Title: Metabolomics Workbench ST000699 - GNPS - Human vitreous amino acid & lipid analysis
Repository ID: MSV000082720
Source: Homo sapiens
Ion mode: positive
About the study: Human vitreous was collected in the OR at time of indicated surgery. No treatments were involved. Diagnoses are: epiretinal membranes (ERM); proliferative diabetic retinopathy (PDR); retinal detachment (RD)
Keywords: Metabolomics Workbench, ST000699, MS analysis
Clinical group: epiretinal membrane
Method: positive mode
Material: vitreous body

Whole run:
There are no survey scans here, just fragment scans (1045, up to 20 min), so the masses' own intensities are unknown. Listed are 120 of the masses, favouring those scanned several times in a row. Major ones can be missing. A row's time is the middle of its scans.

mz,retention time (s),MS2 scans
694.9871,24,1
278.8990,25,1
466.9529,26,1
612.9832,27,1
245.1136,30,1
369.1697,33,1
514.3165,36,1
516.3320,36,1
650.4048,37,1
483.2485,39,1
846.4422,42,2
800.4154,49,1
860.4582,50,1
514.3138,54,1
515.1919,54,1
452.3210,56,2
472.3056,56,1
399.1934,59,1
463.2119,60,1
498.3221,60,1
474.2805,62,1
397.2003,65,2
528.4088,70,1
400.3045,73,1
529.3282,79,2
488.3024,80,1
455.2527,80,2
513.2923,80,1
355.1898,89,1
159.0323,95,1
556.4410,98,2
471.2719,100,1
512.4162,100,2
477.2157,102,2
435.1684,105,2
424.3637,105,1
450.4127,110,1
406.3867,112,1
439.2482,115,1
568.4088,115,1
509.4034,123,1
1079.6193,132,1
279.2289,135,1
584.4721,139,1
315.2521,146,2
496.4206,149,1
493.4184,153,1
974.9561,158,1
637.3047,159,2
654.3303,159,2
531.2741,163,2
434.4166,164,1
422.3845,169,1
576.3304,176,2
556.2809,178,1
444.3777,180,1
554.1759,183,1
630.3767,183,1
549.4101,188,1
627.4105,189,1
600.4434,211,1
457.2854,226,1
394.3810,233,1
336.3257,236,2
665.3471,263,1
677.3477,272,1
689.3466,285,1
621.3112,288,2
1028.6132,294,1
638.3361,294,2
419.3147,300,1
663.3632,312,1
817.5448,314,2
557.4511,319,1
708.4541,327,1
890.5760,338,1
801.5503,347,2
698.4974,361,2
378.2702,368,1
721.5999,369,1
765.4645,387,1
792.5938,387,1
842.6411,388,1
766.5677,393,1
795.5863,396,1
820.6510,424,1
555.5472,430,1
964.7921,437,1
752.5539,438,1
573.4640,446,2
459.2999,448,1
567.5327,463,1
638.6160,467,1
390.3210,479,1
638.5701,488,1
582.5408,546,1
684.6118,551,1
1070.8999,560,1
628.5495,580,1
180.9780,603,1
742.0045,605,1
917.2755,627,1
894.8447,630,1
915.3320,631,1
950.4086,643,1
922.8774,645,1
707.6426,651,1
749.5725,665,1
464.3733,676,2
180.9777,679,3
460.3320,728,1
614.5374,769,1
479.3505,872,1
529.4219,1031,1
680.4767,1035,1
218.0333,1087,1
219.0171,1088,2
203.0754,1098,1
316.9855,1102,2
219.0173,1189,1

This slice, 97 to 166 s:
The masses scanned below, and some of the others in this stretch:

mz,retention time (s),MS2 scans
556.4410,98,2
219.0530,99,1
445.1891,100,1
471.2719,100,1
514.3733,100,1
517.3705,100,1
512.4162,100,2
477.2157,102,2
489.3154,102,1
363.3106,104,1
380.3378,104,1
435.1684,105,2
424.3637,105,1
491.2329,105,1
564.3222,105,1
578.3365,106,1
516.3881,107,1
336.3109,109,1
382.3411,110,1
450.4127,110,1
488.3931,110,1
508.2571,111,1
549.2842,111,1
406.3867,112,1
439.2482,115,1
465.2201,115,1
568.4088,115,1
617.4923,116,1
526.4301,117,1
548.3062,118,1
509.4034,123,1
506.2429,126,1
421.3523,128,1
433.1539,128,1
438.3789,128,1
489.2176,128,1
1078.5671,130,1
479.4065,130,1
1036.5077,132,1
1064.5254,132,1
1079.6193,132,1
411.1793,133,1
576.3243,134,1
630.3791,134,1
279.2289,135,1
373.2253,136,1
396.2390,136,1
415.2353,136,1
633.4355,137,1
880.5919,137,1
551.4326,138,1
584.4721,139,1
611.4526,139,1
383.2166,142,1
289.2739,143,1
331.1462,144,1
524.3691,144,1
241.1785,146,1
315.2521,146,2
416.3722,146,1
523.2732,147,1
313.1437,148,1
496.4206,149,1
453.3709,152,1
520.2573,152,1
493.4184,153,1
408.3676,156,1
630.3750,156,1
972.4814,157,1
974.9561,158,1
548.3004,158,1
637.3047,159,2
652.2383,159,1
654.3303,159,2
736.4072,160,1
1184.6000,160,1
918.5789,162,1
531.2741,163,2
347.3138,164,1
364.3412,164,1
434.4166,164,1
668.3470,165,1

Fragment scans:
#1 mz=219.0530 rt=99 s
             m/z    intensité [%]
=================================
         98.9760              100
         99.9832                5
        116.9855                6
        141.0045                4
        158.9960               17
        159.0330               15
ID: Likely metal adduct ion.

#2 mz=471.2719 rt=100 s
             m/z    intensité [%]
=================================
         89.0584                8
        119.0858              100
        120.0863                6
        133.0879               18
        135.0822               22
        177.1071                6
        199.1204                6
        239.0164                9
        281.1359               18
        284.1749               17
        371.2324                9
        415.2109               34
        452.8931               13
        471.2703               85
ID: Precursor loses C4H8 to 415.2109. By mass alone: 119.0858 C9H11+.

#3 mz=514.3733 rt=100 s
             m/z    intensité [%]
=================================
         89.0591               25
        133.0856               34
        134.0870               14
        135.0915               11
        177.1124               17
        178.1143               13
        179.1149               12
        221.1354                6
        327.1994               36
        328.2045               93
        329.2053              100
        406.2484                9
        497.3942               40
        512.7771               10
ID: By mass alone: 135.0915 C8H11N2+, 89.0591 C4H9O2+.

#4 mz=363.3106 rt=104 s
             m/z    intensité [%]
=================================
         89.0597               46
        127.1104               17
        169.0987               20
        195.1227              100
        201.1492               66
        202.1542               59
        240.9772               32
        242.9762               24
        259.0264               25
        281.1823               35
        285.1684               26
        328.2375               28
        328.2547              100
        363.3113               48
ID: Composition C20H43O5+; not identified further. This scan alone may not settle the call.

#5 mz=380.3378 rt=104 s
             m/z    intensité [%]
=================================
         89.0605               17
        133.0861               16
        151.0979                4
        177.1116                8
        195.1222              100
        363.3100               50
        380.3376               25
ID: Likely 3,6,9,12-Tetraoxatetracosan-1-ol, CCCCCCCCCCCCOCCOCCOCCOCCO or a close isomer (C20H42O5, [M+NH4]+). Class: Organooxygen compounds.
Peaks: 195.1222: C8H19O5+ | 363.3100: C20H43O5+ loss of NH3 | 380.3376: C20H46NO5+ (precursor)

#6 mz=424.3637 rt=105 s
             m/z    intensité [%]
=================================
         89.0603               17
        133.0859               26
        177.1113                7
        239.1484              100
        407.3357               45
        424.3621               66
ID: Tentatively Laureth-5, CCCCCCCCCCCCOCCOCCOCCOCCOCCO or a related isomer (C22H46O6, [M+NH4]+). Class: Organooxygen compounds.
Peaks: 239.1484: C10H23O6+ | 407.3357: C22H47O6+ loss of NH3 | 424.3621: C22H50NO6+ (precursor)

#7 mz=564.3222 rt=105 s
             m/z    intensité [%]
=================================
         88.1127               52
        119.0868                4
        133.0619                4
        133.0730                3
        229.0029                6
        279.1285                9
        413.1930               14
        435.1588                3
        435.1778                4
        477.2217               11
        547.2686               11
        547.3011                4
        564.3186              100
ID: By mass alone: 119.0868 C9H11+, 88.1127 C5H14N+.

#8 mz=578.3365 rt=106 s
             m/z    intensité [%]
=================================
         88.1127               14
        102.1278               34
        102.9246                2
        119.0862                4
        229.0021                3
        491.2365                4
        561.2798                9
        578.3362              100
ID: By mass alone: 119.0862 C9H11+, 102.1278 C6H16N+, 88.1127 C5H14N+.

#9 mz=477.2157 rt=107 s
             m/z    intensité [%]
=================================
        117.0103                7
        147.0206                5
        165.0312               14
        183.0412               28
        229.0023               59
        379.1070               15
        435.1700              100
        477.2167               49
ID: Ion formula probably C22H39O7P2+. Class: Benzene and substituted derivatives.
Peaks: 147.0206: C5H8O3P+ | 165.0312: C5H10O4P+ | 229.0023: C5H11O6P2+ | 379.1070: C15H25O7P2+ loss of C7H14 | 435.1700: C19H33O7P2+ loss of C3H6 | 477.2167: C22H39O7P2+ (precursor)

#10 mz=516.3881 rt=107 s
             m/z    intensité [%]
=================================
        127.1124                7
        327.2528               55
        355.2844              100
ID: Candidate ion formulas, none certain: C28H54NO7+, score 0.81. Under C28H54NO7+: assigned product ions: 355.2844 C21H39O4+, 327.2528 C19H35O4+, 127.1124 C8H15O+.

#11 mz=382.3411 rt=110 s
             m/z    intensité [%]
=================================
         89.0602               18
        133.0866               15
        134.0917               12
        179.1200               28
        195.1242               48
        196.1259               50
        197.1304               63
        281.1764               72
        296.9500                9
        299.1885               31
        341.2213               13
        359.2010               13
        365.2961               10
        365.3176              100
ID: By mass alone: 133.0866 C6H13O3+, 89.0602 C4H9O2+.

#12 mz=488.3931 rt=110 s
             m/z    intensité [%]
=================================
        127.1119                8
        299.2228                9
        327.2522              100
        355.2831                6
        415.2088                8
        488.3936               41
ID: Ion formula probably C27H54NO6+.
Peaks: 127.1119: C8H15O+ | 299.2228: C17H31O4+ | 327.2522: C19H35O4+ | 355.2831: C21H39O4+ | 488.3936: C27H54NO6+ (precursor)

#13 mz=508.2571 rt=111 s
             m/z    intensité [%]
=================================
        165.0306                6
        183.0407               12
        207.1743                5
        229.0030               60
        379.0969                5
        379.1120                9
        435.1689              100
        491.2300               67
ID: Ion formula probably C23H44NO7P2+.
Peaks: 165.0306: C5H10O4P+ | 207.1743: C14H23O+ | 229.0030: C5H11O6P2+ | 435.1689: C19H33O7P2+ loss of C4H11N | 491.2300: C23H41O7P2+ loss of NH3

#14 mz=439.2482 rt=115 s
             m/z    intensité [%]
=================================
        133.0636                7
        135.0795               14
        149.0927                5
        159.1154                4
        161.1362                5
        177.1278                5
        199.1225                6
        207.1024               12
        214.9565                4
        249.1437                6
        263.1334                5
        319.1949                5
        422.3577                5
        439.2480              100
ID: Unknown.

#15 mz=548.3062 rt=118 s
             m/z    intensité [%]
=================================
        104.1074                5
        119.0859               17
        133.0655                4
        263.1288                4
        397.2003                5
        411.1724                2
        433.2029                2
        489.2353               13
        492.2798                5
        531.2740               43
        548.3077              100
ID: Precursor loses C3H9N to 489.2353. By mass alone: 119.0859 C9H11+, 104.1074 C5H14NO+.

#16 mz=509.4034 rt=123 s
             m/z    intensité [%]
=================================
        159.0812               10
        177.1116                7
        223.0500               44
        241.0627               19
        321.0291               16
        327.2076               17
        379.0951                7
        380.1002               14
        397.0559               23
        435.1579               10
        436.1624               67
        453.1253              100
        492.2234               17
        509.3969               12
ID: Ion formula probably C27H57O8+. This ion alone may not settle the call.

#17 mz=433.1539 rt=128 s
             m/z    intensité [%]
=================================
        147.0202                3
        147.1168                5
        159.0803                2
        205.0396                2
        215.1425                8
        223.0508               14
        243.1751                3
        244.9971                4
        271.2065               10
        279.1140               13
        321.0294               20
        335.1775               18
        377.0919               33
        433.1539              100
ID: Candidate ion formulas, none certain: C24H27NaO4P+, score 0.09. Precursor loses C4H8 to 377.0919, H3PO4 to 335.1775. By mass alone: 147.1168 C11H15+.

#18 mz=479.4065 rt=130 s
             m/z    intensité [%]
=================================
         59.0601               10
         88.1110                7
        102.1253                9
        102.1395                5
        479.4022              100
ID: Ion formula probably C25H55N2O6+. This ion alone may not settle the call.
Peaks: 59.0601: C2H7N2+ | 88.1110: C5H14N+ | 479.4022: C25H55N2O6+ (precursor)

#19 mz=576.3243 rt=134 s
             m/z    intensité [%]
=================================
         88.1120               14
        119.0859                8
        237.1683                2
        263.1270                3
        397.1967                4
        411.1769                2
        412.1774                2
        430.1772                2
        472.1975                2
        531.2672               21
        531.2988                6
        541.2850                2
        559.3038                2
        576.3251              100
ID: Precursor loses C2H7N to 531.2672. By mass alone: 119.0859 C9H11+, 88.1120 C5H14N+.

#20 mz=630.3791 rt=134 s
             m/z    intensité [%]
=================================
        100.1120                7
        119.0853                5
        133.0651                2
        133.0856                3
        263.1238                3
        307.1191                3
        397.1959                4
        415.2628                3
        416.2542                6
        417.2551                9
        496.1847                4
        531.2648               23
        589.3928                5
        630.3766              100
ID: By mass alone: 119.0853 C9H11+, 100.1120 C6H14N+.

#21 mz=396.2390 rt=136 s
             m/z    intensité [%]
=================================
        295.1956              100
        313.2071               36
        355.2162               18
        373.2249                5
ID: Candidate ion formulas, none certain: C18H38NO6S+, score 0.16.

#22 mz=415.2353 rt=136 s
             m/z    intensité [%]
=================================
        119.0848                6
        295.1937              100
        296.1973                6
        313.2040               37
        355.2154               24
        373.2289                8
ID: Candidate ion formulas, none certain: C18H41O6P2+, score 0.12. Precursor loses C2H4O2 to 355.2154.

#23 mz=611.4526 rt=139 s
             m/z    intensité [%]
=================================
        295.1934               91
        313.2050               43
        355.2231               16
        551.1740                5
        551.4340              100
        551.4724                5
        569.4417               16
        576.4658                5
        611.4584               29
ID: Precursor loses C2H2O to 569.4417, C2H4O2 to 551.4340.

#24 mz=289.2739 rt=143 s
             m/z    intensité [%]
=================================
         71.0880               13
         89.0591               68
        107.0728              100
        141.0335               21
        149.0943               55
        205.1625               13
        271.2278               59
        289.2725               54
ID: Ion formula probably C17H37O3+.

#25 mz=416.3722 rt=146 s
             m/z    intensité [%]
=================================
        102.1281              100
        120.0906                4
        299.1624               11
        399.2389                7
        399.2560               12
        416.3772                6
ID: Ion formula probably C24H50NO4+.
Chance of each structure for C24H46O4 [M+NH4]+: 27% Dilauroyl peroxide, CCCCCCCCCCCC(=O)OOC(=O)CCCCCCCCCCC | 73% none of these
Peaks: 102.1281: C6H16N+ | 416.3772: C24H50NO4+ (precursor)

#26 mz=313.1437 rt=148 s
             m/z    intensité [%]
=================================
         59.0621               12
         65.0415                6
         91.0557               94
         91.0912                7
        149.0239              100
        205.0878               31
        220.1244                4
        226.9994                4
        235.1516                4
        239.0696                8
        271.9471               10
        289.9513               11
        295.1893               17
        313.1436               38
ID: Composition C19H21O4+; not identified further. This scan alone may not settle the call.

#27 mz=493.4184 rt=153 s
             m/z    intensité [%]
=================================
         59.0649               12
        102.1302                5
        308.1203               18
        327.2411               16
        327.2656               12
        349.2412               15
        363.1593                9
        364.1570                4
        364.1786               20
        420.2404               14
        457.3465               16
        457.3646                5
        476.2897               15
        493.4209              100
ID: Ion formula probably C26H57N2O6+. This ion alone may not settle the call.

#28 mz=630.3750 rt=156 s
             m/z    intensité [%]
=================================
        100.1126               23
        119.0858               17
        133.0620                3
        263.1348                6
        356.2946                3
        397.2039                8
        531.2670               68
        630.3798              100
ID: By mass alone: 119.0858 C9H11+, 100.1126 C6H14N+.

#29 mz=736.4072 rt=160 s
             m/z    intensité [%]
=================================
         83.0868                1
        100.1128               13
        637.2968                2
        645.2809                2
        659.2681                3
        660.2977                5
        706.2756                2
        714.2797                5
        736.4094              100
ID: By mass alone: 100.1128 C6H14N+, 83.0868 C6H11+.

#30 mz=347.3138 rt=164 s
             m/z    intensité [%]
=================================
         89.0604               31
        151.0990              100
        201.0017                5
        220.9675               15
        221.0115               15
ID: Ion formula probably C20H43O4+.

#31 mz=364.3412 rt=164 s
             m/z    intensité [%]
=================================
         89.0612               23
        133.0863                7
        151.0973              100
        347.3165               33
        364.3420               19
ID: Likely 2-[2-(2-tetradecoxyethoxy)ethoxy]ethanol, CCCCCCCCCCCCCCOCCOCCOCCO or a close isomer (C20H42O4, [M+NH4]+). Class: Organooxygen compounds.
Peaks: 151.0973: C6H15O4+ | 347.3165: C20H43O4+ loss of NH3 | 364.3420: C20H46NO4+ (precursor)

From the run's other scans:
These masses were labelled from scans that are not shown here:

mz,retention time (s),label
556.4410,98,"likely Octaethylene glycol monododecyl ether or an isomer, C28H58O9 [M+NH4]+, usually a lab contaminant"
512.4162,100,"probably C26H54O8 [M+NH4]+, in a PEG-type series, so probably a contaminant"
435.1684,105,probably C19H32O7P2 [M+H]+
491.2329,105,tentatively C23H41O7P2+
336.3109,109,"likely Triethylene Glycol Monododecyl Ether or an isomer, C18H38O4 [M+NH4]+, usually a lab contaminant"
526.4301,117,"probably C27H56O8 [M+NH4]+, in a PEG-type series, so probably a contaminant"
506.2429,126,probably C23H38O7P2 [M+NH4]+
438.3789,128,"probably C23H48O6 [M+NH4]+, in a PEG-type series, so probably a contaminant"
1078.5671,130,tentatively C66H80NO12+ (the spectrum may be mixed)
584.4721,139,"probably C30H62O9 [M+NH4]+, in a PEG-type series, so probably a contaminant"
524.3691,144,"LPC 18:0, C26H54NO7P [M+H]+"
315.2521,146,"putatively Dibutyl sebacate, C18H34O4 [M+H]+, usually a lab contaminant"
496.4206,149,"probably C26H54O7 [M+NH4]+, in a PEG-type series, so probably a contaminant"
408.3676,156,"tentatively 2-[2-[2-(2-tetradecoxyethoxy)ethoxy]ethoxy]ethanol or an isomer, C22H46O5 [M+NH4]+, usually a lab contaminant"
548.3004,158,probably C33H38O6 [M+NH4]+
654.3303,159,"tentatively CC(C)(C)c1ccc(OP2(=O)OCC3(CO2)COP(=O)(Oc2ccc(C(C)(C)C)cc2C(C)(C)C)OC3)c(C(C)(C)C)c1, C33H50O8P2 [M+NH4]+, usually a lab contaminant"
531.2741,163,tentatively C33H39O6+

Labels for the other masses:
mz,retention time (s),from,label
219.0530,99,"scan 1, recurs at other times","probably a metal adduct ion (perhaps background, or a peak's tail)"
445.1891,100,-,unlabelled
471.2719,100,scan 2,unlabelled
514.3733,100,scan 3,unlabelled
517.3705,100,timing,"probably [M+Na]+ of the molecule that gives 512.4162 (C26H54O8), in a PEG-type series, so probably a contaminant"
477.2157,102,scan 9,tentatively C22H39O7P2+
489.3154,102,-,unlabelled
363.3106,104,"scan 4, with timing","probably [M+H]+ of the molecule that gives 380.3378 (likely 3,6,9,12-Tetraoxatetracosan-1-ol or an isomer), usually a lab contaminant"
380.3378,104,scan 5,"likely 3,6,9,12-Tetraoxatetracosan-1-ol or an isomer, C20H42O5 [M+NH4]+, usually a lab contaminant"
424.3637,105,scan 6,"tentatively Laureth-5 or an isomer, C22H46O6 [M+NH4]+, usually a lab contaminant"
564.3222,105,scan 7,unlabelled
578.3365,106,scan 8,unlabelled
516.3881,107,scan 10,unlabelled
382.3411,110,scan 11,unlabelled
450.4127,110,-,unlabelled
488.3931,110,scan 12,tentatively C27H54NO6+
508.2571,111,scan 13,tentatively C23H44NO7P2+
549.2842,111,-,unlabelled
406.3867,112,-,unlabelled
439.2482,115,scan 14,unlabelled
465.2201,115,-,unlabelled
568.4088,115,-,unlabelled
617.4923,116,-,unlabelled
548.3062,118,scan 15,unlabelled
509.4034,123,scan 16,tentatively C27H57O8+
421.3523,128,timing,"probably [M+H]+ of the molecule that gives 438.3789 (C23H48O6), in a PEG-type series, so probably a contaminant"
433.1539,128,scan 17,unlabelled
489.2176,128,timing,probably [M+H]+ of the molecule that gives 506.2429 (C23H38O7P2)
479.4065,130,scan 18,tentatively C25H55N2O6+
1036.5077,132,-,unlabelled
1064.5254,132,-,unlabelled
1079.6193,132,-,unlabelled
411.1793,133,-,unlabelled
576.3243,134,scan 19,unlabelled
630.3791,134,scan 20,unlabelled
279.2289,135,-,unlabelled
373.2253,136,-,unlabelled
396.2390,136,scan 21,unlabelled
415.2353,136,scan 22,unlabelled
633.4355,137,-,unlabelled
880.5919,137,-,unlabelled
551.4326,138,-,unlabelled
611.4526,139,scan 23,unlabelled
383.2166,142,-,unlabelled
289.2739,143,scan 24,tentatively C17H37O3+
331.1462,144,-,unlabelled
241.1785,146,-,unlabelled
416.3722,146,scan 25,tentatively C24H50NO4+
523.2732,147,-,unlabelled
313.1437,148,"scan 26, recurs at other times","probably C19H21O4+ (perhaps background, or a peak's tail)"
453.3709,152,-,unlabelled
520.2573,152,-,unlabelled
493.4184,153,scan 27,tentatively C26H57N2O6+
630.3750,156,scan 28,unlabelled
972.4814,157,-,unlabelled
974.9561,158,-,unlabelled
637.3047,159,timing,"probably [M+H]+ of the molecule that gives 654.3303 (C33H50O8P2), usually a lab contaminant"
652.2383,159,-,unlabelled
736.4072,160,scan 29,unlabelled
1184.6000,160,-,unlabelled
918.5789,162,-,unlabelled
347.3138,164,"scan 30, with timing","probably [M+H]+ of the molecule that gives 364.3412 (likely 2-[2-(2-tetradecoxyethoxy)ethoxy]ethanol or an isomer), usually a lab contaminant"
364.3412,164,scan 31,"likely 2-[2-(2-tetradecoxyethoxy)ethoxy]ethanol or an isomer, C20H42O4 [M+NH4]+, usually a lab contaminant"
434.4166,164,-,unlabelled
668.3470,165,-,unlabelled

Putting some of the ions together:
- At 100 s, 2 masses probably come from one molecule, C26H54O8, in a PEG-type series, so probably a contaminant: 512.4162 [M+NH4]+ and 517.3705 [M+Na]+.
- At 104 s, 2 masses probably come from one molecule, likely 3,6,9,12-Tetraoxatetracosan-1-ol or an isomer (C20H42O5), usually a lab contaminant: 380.3378 [M+NH4]+ and 363.3106 [M+H]+.
- At 126 s, 2 masses probably come from one molecule, C23H38O7P2: 506.2429 [M+NH4]+ and 489.2176 [M+H]+.
- At 128 s, 2 masses probably come from one molecule, C23H48O6, in a PEG-type series, so probably a contaminant: 438.3789 [M+NH4]+ and 421.3523 [M+H]+.
- At 159 s, 2 masses probably come from one molecule, tentatively CC(C)(C)c1ccc(OP2(=O)OCC3(CO2)COP(=O)(Oc2ccc(C(C)(C)C)cc2C(C)(C)C)OC3)c(C(C)(C)C)c1 (C33H50O8P2), usually a lab contaminant: 654.3303 [M+NH4]+ and 637.3047 [M+H]+.
- At 164 s, 2 masses probably come from one molecule, likely 2-[2-(2-tetradecoxyethoxy)ethoxy]ethanol or an isomer (C20H42O4), usually a lab contaminant: 364.3412 [M+NH4]+ and 347.3138 [M+H]+.